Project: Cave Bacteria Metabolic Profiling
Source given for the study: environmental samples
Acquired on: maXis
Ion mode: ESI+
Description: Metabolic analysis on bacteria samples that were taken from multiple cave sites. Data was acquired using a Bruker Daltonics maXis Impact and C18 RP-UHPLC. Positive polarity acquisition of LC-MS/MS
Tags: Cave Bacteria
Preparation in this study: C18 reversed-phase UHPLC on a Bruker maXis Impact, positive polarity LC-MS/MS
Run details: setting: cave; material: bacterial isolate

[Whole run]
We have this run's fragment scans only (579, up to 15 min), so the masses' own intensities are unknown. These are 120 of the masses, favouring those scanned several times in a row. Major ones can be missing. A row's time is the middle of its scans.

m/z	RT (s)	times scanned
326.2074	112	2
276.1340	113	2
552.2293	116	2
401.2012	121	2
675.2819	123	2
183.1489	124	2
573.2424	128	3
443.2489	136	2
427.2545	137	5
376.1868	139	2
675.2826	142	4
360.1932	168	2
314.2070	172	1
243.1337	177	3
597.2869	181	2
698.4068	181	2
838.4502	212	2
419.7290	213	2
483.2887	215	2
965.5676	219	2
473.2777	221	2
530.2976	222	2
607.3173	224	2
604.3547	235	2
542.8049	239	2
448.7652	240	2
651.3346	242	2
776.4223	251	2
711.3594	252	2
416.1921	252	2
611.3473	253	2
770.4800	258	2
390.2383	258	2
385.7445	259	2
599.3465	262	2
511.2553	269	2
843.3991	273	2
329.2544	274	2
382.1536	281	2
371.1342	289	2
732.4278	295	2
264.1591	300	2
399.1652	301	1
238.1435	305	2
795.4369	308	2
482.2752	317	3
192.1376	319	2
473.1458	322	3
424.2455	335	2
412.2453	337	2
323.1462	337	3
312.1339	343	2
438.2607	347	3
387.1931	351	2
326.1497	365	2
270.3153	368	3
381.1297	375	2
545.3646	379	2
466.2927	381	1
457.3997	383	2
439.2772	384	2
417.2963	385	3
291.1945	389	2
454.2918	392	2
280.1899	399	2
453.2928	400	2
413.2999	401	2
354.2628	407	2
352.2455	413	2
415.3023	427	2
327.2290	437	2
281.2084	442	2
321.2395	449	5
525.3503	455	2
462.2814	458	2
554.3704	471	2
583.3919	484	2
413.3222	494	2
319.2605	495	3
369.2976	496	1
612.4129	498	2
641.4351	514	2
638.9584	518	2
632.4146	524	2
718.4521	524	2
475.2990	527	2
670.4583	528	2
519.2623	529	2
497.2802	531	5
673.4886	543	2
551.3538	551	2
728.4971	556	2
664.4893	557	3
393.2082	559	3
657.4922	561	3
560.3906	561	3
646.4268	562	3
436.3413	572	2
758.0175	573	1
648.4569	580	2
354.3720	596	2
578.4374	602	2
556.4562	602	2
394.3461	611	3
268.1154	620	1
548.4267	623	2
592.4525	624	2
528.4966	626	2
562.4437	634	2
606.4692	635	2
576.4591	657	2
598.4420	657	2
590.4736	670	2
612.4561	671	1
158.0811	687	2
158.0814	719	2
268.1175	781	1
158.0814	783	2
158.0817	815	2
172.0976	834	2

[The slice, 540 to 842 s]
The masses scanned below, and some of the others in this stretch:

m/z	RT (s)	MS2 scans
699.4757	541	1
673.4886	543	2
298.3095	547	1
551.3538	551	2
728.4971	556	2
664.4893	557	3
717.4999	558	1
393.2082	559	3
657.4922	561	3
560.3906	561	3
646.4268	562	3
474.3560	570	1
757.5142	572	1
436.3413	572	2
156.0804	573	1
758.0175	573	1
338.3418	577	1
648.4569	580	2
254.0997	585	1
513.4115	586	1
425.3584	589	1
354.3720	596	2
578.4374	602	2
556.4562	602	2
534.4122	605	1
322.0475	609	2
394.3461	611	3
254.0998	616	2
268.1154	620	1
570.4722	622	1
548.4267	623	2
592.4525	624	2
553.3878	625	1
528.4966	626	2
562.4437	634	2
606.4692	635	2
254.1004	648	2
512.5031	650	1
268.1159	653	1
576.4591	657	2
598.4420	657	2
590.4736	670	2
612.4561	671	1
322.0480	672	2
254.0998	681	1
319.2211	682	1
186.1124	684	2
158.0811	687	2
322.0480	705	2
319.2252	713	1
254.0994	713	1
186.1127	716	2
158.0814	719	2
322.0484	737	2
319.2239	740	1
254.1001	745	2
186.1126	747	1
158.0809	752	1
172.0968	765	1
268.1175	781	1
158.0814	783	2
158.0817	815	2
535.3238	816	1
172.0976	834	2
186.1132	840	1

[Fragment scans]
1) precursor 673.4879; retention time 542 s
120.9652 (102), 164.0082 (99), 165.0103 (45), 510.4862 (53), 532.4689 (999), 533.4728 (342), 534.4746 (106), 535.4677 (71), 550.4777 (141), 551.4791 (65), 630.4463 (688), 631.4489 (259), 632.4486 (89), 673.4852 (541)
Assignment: Likely the lipid PE-Cer 32:0;O3 (C34H71N2O7P, [M+Na]+).
Peak formulas, by exact mass:
- 673.4852 C34H71N2NaO7P+ precursor
- 630.4463 C32H66NNaO7P+
- 532.4689 C32H63NNaO3+
- 164.0082 C2H8NNaO4P+

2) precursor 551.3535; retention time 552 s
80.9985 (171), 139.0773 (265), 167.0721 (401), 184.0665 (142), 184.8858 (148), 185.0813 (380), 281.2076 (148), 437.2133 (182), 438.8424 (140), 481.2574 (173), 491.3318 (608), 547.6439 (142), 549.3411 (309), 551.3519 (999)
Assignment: Tentative composition C29H52NaO8+. This scan alone may not settle the call.

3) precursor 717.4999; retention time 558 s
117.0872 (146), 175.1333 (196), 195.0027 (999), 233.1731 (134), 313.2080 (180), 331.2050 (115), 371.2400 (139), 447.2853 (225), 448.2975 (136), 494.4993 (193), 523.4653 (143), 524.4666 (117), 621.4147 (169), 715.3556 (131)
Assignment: Tentative composition C39H74O9P+. This scan alone may not settle the call.
Chance of each structure for C39H73O9P [M+H]+:
- CCCCCCC=CCCCCCCCCCC(=O)OC(COC(=O)CCCCCCCC=CCCCCCC)COP(=O)(O)OCCO, p=13%
- Phosphatidyl ethanol, CCCCCCC=CCCCCCCCC(=O)OC(COC(=O)CCCCCCCC=CCCCCCCCC)COP(=O)(O)OCCO, p=8%
- none of these, p=79%
Peak formulas, by exact mass:
- 621.4147 C32H62O9P+
- 447.2853 C23H44O6P+
- 233.1731 C12H25O4+
- 175.1333 C9H19O3+

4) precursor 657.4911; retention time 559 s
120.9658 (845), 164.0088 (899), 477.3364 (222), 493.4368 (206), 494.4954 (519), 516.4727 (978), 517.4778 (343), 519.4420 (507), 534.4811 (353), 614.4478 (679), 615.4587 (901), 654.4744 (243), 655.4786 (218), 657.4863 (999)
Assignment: Tentative composition C34H71N2NaO6P+. Another ion of the same compound would help confirm this.
Peak formulas, by exact mass:
- 614.4478 C32H66NNaO6P+
- 516.4727 C32H63NNaO2+
- 494.4954 C32H64NO2+
- 164.0088 C2H8NNaO4P+

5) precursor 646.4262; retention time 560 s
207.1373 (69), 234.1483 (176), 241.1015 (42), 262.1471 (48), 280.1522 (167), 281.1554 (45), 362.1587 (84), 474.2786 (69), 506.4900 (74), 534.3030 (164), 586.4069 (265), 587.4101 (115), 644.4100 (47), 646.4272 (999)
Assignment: Tentative composition C35H61NNaO8+. This scan alone may not settle the call.
Peak formulas, by exact mass:
- 646.4272 C35H61NNaO8+ precursor
- 586.4069 C33H57NNaO6+
- 534.3030 C27H45NNaO8+
- 474.2786 C25H41NNaO6+
- 362.1587 C17H25NNaO6+
- 262.1471 C15H20NO3+

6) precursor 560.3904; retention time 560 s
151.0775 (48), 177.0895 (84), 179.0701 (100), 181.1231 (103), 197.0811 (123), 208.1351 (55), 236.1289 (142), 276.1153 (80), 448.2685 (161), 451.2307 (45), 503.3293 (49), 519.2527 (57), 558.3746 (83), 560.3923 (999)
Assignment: Tentative composition C31H55NNaO6+. This scan alone may not settle the call.
Peak formulas, by exact mass:
- 560.3923 C31H55NNaO6+ precursor
- 503.3293 C28H48NaO6+
- 448.2685 C23H39NNaO6+
- 236.1289 C13H18NO3+
- 208.1351 C12H18NO2+
- 197.0811 C10H13O4+
- 181.1231 C11H17O2+

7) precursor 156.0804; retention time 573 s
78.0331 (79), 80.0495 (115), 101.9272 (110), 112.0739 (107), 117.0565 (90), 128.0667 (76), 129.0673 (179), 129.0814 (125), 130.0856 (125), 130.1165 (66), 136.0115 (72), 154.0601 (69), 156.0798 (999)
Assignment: Ion C11H10N+, likely [M+H]+ of C11H9N; structure open.

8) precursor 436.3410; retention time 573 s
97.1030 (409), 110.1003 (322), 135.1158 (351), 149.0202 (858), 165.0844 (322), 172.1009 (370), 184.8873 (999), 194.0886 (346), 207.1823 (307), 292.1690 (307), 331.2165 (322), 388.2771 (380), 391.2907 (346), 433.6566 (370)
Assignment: Tentative composition C26H46NO4+. This scan alone may not settle the call. Some main peaks are unassigned, so the spectrum may be mixed.

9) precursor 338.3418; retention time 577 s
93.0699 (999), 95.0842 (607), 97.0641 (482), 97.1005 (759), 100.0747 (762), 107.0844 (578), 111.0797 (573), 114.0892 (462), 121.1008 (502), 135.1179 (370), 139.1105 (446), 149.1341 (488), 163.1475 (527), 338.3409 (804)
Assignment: Lipid FA 22:1 amide (C22H43NO, [M+H]+); chains and positions are not fixed.
Peak formulas, by exact mass:
- 338.3409 C22H44NO+ precursor
- 163.1475 C12H19+
- 149.1341 C11H17+
- 139.1105 C9H15O+
- 135.1179 C10H15+
- 121.1008 C9H13+
- 111.0797 C7H11O+
- 107.0844 C8H11+
- 100.0747 C5H10NO+
- 97.1005 C7H13+
- 97.0641 C6H9O+
- 95.0842 C7H11+
- 93.0699 C7H9+

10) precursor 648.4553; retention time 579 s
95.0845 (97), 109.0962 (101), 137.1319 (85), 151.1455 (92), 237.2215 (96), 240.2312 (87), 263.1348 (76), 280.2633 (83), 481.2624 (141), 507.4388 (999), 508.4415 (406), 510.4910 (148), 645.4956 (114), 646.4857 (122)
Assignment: Ion C34H67NO8P+, likely [M+H]+ of C34H66NO8P; structure open. Class: Glycerophospholipids.
Peak formulas, by exact mass:
- 510.4910 C32H64NO3+
- 507.4388 C32H59O4+
- 280.2633 C18H34NO+
- 240.2312 C15H30NO+
- 237.2215 C16H29O+
- 137.1319 C10H17+
- 95.0845 C7H11+

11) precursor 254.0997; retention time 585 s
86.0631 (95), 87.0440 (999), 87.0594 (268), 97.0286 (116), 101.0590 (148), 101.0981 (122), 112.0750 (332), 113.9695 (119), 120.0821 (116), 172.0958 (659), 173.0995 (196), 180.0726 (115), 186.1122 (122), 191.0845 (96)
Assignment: Tentatively 2-[acetyl(2-acetyloxyethyl)amino]ethyl acetate, CC(=O)OCCN(CCOC(C)=O)C(C)=O (C10H17NO5, [M+Na]+). This scan alone may not settle the call.
Chance of each structure for C10H17NO5 [M+Na]+:
- 2-[acetyl(2-acetyloxyethyl)amino]ethyl acetate, CC(=O)OCCN(CCOC(C)=O)C(C)=O, p=58%
- none of these, p=42%
Peak formulas, by exact mass:
- 120.0821 C8H10N+
- 101.0590 C5H9O2+
- 97.0286 C5H5O2+
- 87.0440 C4H7O2+

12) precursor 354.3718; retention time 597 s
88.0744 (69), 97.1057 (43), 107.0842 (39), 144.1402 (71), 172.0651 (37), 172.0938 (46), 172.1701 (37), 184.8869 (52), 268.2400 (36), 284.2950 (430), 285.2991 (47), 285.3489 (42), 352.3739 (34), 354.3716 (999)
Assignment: Ion C23H48NO+, likely [M+H]+ of C23H47NO; structure open. Class: Fatty Acyls.
Chance of each structure for C23H47NO [M+H]+:
- amylamine-C18:0, CCCCCCCCCCCCCCCCCC(=O)NCCCCC, p=9%
- N-(3-methylbutyl)octadecanamide, CCCCCCCCCCCCCCCCCC(=O)NCCC(C)C, p=7%
- none of these, p=84%
Peak formulas, by exact mass:
- 354.3716 C23H48NO+ precursor
- 284.2950 C18H38NO+
- 172.1701 C10H22NO+
- 144.1402 C8H18NO+
- 107.0842 C8H11+
- 88.0744 C4H10NO+

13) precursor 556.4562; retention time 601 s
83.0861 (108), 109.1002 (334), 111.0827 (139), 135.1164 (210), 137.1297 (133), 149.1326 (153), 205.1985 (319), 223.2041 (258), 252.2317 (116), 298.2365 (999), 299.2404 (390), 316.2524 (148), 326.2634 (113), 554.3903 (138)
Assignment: Tentative composition C32H62NO6+.
Peak formulas, by exact mass:
- 298.2365 C17H32NO3+
- 252.2317 C16H30NO+
- 223.2041 C15H27O+
- 149.1326 C11H17+
- 135.1164 C10H15+
- 109.1002 C8H13+
- 83.0861 C6H11+

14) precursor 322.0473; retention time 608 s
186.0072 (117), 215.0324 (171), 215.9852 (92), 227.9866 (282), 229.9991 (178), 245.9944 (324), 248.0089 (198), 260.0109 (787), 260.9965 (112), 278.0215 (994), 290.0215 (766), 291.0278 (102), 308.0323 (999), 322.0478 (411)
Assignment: Mass differences fit CH4O to 290.0215. Tentative formulas, best first: C15H13ClNO5+, score 0.09. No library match.

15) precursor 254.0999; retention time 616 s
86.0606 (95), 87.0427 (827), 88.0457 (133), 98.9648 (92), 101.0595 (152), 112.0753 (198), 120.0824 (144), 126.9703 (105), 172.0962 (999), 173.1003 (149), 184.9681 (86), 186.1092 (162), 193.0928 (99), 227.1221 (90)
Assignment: Ion C10H17NNaO5+, likely [M+Na]+ of C10H17NO5; structure open. Class: Carboxylic acids and derivatives. This scan alone may not settle the call.
Chance of each structure for C10H17NO5 [M+Na]+:
- 2-[acetyl(2-acetyloxyethyl)amino]ethyl acetate, CC(=O)OCCN(CCOC(C)=O)C(C)=O, p=37%
- none of these, p=63%
Peak formulas, by exact mass:
- 120.0824 C8H10N+
- 101.0595 C5H9O2+
- 87.0427 C4H7O2+
- 86.0606 C4H8NO+

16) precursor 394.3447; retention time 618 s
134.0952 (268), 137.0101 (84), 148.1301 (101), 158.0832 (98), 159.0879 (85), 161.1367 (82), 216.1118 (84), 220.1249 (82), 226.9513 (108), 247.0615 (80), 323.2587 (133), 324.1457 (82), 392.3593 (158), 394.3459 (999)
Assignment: Tentative composition C28H44N+. This scan alone may not settle the call.

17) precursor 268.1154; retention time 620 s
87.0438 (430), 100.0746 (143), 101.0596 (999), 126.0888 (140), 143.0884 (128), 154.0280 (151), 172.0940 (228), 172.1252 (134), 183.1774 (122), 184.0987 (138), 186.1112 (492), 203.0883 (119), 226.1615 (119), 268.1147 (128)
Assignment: Fragments with one fitting formula: 87.0438 C4H7O2+. No formula scored well. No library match.

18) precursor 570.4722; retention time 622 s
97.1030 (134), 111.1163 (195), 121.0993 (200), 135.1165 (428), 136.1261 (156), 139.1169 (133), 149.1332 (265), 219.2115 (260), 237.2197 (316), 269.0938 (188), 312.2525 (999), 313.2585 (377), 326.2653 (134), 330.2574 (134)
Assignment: Tentative composition C33H64NO6+.
Peak formulas, by exact mass:
- 312.2525 C18H34NO3+
- 237.2197 C16H29O+
- 219.2115 C16H27+
- 149.1332 C11H17+
- 135.1165 C10H15+
- 111.1163 C8H15+
- 97.1030 C7H13+

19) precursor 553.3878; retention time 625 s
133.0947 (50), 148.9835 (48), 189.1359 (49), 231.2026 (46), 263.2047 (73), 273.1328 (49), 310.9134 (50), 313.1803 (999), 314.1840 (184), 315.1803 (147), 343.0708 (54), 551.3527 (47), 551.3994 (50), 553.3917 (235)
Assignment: [M+Na]+ of C33H54O5; a weak lead is vitamin e succinate, Cc1c(C)c2c(c(C)c1OC(=O)CCC(=O)O)CCC(C)(CCCC(C)CCCC(C)CCCC(C)C)O2 or something close to it.

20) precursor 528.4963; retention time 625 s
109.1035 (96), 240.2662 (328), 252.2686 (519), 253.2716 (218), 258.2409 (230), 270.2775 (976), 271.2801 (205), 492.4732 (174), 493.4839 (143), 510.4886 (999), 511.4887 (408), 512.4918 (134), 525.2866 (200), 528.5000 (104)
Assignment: A weak lead: Cer 32:0;O3, C32H65NO4, [M+H]+.
Peak formulas, by exact mass:
- 528.5000 C32H66NO4+ precursor
- 510.4886 C32H64NO3+
- 492.4732 C32H62NO2+
- 270.2775 C17H36NO+
- 258.2409 C15H32NO2+
- 252.2686 C17H34N+
- 240.2662 C16H34N+

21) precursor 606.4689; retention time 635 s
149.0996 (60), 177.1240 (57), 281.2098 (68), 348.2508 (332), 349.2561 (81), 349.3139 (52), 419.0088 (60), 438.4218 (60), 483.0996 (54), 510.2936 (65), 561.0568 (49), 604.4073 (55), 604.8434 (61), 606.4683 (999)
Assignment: Tentative composition C34H65NNaO6+. Another ion of the same compound would help confirm this.

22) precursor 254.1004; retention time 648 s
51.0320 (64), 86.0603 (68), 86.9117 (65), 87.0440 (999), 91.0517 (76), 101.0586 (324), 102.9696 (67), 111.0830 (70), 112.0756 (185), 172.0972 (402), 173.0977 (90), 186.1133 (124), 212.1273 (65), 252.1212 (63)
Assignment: Tentatively 2-[acetyl(2-acetyloxyethyl)amino]ethyl acetate, CC(=O)OCCN(CCOC(C)=O)C(C)=O (C10H17NO5, [M+Na]+). This scan alone may not settle the call.
Chance of each structure for C10H17NO5 [M+Na]+:
- 2-[acetyl(2-acetyloxyethyl)amino]ethyl acetate, CC(=O)OCCN(CCOC(C)=O)C(C)=O, p=59%
- none of these, p=41%
Peak formulas, by exact mass:
- 186.1133 C9H16NO3+
- 172.0972 C8H14NO3+
- 112.0756 C6H10NO+
- 101.0586 C5H9O2+
- 87.0440 C4H7O2+
- 86.0603 C4H8NO+

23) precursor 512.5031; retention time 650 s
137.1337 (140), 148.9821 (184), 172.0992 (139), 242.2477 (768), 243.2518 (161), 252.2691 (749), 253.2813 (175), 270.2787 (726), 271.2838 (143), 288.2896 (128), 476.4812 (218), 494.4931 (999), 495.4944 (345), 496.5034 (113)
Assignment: Ion C32H66NO3+, likely [M+H]+ of C32H65NO3; structure open. Class: Sphingolipids.
Peak formulas, by exact mass:
- 494.4931 C32H64NO2+
- 476.4812 C32H62NO+
- 288.2896 C17H38NO2+
- 270.2787 C17H36NO+
- 252.2691 C17H34N+
- 242.2477 C15H32NO+
- 137.1337 C10H17+

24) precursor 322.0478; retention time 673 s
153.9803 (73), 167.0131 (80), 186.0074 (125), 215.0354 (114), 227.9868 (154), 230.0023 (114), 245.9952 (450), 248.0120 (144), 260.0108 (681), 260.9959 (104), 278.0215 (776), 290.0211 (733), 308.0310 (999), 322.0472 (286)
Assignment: Mass differences fit CH4O to 290.0211. Tentative formulas, best first: C13H12N3O5S+, score 0.41; C15H13ClNO5+, score 0.08. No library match.

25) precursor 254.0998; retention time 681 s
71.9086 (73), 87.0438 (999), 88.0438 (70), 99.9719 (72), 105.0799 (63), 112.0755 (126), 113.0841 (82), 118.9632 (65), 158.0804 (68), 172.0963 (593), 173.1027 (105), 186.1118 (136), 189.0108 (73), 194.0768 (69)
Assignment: Ion C10H17NNaO5+, likely [M+Na]+ of C10H17NO5; structure open. Class: Carboxylic acids and derivatives. This scan alone may not settle the call.
Chance of each structure for C10H17NO5 [M+Na]+:
- 2-[acetyl(2-acetyloxyethyl)amino]ethyl acetate, CC(=O)OCCN(CCOC(C)=O)C(C)=O, p=37%
- none of these, p=63%
Peak formulas, by exact mass:
- 194.0768 C8H13NNaO3+
- 112.0755 C6H10NO+
- 87.0438 C4H7O2+

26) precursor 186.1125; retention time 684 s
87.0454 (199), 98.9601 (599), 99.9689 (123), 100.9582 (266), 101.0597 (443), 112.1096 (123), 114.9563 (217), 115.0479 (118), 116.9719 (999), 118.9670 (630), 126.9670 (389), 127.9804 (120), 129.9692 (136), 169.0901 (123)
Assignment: Reads as inorganic or metal-containing ion. This scan alone may not settle the call.

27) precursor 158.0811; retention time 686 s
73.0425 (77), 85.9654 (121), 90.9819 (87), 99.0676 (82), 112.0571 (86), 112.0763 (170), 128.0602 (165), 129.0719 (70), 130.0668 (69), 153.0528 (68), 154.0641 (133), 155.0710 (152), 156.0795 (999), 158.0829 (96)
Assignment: Tentative composition C7H12NO3+. Some main peaks are unassigned, so the spectrum may be mixed.

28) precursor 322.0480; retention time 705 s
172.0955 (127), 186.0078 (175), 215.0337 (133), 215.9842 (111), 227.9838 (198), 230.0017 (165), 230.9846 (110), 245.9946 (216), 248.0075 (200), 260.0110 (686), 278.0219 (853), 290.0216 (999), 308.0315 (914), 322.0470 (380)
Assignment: Mass differences fit CH4O to 290.0216, C3H9NO2 to 230.9846. No formula scored well. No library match.

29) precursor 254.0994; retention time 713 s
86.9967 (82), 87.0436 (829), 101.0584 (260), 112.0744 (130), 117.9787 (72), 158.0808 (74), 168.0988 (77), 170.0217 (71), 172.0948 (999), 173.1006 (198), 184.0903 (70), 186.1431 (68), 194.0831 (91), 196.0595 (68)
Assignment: Tentatively 2-[acetyl(2-acetyloxyethyl)amino]ethyl acetate, CC(=O)OCCN(CCOC(C)=O)C(C)=O (C10H17NO5, [M+Na]+).
Chance of each structure for C10H17NO5 [M+Na]+:
- 2-[acetyl(2-acetyloxyethyl)amino]ethyl acetate, CC(=O)OCCN(CCOC(C)=O)C(C)=O, p=59%
- none of these, p=41%
Peak formulas, by exact mass:
- 194.0831 C10H12NO3+
- 172.0948 C6H15NNaO3+
- 168.0988 C7H15NNaO2+
- 158.0808 C7H12NO3+
- 117.9787 C2NO5+
- 101.0584 C5H9O2+
- 87.0436 C4H7O2+

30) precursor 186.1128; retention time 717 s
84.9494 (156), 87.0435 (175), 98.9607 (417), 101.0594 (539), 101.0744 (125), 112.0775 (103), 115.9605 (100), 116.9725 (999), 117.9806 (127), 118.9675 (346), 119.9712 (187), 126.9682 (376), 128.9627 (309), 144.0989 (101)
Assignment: Tentative composition C9H16NO3+. The call may need more than this one scan. Some main peaks are unassigned, so the spectrum may be mixed.

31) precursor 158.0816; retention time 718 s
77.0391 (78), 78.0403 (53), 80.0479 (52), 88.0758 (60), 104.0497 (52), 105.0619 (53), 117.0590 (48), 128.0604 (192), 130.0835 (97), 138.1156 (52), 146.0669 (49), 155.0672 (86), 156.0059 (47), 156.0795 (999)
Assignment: Tentative composition C7H12NO3+. Some main peaks are unassigned, so the spectrum may be mixed.

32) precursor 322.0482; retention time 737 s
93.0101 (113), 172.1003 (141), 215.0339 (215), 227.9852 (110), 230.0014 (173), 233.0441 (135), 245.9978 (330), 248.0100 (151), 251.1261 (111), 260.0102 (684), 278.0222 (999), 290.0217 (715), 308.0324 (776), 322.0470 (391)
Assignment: Mass differences fit CH4O to 290.0217. Tentative formulas, best first: C13H12N3O5S+, score 0.54. If right, neutral C13H11N3O5S, [M+H]+. Assuming C13H12N3O5S+: assigned product ions: 308.0324 C12H10N3O5S+, 290.0217 C12H8N3O4S+, 278.0222 C11H8N3O4S+, 260.0102 C11H6N3O3S+, 248.0100 C10H6N3O3S+, 233.0441 C12H9O5+, 215.0339 C12H7O4+. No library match.

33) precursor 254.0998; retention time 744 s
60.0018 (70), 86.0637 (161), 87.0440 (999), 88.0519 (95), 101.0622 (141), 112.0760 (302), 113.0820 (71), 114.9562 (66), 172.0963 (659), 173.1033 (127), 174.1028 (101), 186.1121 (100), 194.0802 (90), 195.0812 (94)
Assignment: Ion C10H17NNaO5+, likely [M+Na]+ of C10H17NO5; structure open. Class: Carboxylic acids and derivatives. This scan alone may not settle the call.
Chance of each structure for C10H17NO5 [M+Na]+:
- 2-[acetyl(2-acetyloxyethyl)amino]ethyl acetate, CC(=O)OCCN(CCOC(C)=O)C(C)=O, p=37%
- none of these, p=63%
Peak formulas, by exact mass:
- 112.0760 C6H10NO+
- 87.0440 C4H7O2+

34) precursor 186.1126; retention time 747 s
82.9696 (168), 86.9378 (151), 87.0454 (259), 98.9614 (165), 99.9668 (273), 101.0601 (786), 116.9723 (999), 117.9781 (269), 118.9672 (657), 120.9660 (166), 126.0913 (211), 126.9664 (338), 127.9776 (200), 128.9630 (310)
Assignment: Tentative composition C9H16NO3+. The call may need more than this one scan. Some main peaks are unassigned, so the spectrum may be mixed.

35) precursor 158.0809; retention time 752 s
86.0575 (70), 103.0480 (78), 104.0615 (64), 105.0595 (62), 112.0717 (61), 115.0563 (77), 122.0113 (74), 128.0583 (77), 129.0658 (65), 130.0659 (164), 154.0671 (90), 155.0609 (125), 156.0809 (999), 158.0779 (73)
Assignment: Tentative composition C7H12NO3+. This scan alone may not settle the call. Some main peaks are unassigned, so the spectrum may be mixed.

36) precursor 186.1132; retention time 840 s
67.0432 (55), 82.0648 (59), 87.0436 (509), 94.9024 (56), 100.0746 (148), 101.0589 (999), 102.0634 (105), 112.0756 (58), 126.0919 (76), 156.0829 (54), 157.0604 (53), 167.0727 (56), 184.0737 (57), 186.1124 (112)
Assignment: Composition C9H16NO3+; not identified further.
Peak formulas, by exact mass:
- 126.0919 C7H12NO+
- 112.0756 C6H10NO+
- 101.0589 C5H9O2+
- 100.0746 C5H10NO+
- 87.0436 C4H7O2+
- 82.0648 C5H8N+

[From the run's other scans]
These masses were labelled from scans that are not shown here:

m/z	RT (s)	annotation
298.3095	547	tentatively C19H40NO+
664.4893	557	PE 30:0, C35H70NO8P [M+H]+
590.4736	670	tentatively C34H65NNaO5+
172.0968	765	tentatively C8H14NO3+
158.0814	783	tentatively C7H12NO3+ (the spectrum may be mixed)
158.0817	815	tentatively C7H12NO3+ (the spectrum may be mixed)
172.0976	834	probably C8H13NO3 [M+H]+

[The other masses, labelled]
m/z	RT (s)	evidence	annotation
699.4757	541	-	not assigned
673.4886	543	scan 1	likely PE-Cer 32:0;O3, C34H71N2O7P [M+Na]+
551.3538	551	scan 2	tentatively C29H52NaO8+
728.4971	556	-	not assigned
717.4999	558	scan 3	tentatively C39H74O9P+
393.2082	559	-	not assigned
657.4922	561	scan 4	tentatively C34H71N2NaO6P+
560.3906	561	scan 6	tentatively C31H55NNaO6+
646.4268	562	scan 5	tentatively C35H61NNaO8+
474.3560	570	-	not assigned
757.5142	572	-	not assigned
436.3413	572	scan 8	tentatively C26H46NO4+ (the spectrum may be mixed)
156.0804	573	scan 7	probably C11H9N [M+H]+
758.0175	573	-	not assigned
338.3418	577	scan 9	FA 22:1 amide, C22H43NO [M+H]+, usually a lab contaminant
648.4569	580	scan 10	probably C34H66NO8P [M+H]+
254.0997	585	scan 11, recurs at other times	tentatively 2-[acetyl(2-acetyloxyethyl)amino]ethyl acetate, C10H17NO5 [M+Na]+, usually a lab contaminant (perhaps background, or a peak's tail)
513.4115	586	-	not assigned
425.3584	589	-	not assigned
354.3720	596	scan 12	probably C23H47NO [M+H]+
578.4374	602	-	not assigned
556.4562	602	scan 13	tentatively C32H62NO6+
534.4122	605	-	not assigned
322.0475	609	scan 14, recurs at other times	not assigned (perhaps background, or a peak's tail)
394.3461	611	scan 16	tentatively C28H44N+
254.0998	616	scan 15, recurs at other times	probably C10H17NO5 [M+Na]+ (perhaps background, or a peak's tail)
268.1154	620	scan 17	not assigned
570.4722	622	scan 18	tentatively C33H64NO6+
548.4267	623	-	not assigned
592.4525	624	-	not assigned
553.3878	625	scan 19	tentatively vitamin e succinate or an isomer, C33H54O5 [M+Na]+
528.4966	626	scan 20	tentatively Cer 32:0;O3, C32H65NO4 [M+H]+
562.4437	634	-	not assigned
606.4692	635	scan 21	tentatively C34H65NNaO6+
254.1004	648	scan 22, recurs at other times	tentatively 2-[acetyl(2-acetyloxyethyl)amino]ethyl acetate, C10H17NO5 [M+Na]+, usually a lab contaminant (perhaps background, or a peak's tail)
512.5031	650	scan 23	probably C32H65NO3 [M+H]+
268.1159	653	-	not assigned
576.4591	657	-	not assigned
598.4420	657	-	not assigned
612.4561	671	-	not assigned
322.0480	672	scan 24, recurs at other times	not assigned (perhaps background, or a peak's tail)
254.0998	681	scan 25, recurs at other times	probably C10H17NO5 [M+Na]+ (perhaps background, or a peak's tail)
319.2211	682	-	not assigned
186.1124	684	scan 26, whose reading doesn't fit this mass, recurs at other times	not assigned (perhaps background, or a peak's tail)
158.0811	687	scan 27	tentatively C7H12NO3+ (the spectrum may be mixed)
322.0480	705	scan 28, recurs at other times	not assigned (perhaps background, or a peak's tail)
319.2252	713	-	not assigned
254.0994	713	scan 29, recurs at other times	tentatively 2-[acetyl(2-acetyloxyethyl)amino]ethyl acetate, C10H17NO5 [M+Na]+, usually a lab contaminant (perhaps background, or a peak's tail)
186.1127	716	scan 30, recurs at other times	tentatively C9H16NO3+ (the spectrum may be mixed) (perhaps background, or a peak's tail)
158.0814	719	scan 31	tentatively C7H12NO3+ (the spectrum may be mixed)
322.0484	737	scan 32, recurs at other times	not assigned (perhaps background, or a peak's tail)
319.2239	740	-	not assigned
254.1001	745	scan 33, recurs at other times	probably C10H17NO5 [M+Na]+ (perhaps background, or a peak's tail)
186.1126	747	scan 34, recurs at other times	tentatively C9H16NO3+ (the spectrum may be mixed) (perhaps background, or a peak's tail)
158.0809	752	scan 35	tentatively C7H12NO3+ (the spectrum may be mixed)
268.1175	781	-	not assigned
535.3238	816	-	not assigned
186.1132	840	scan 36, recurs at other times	C9H16NO3+ (perhaps background, or a peak's tail)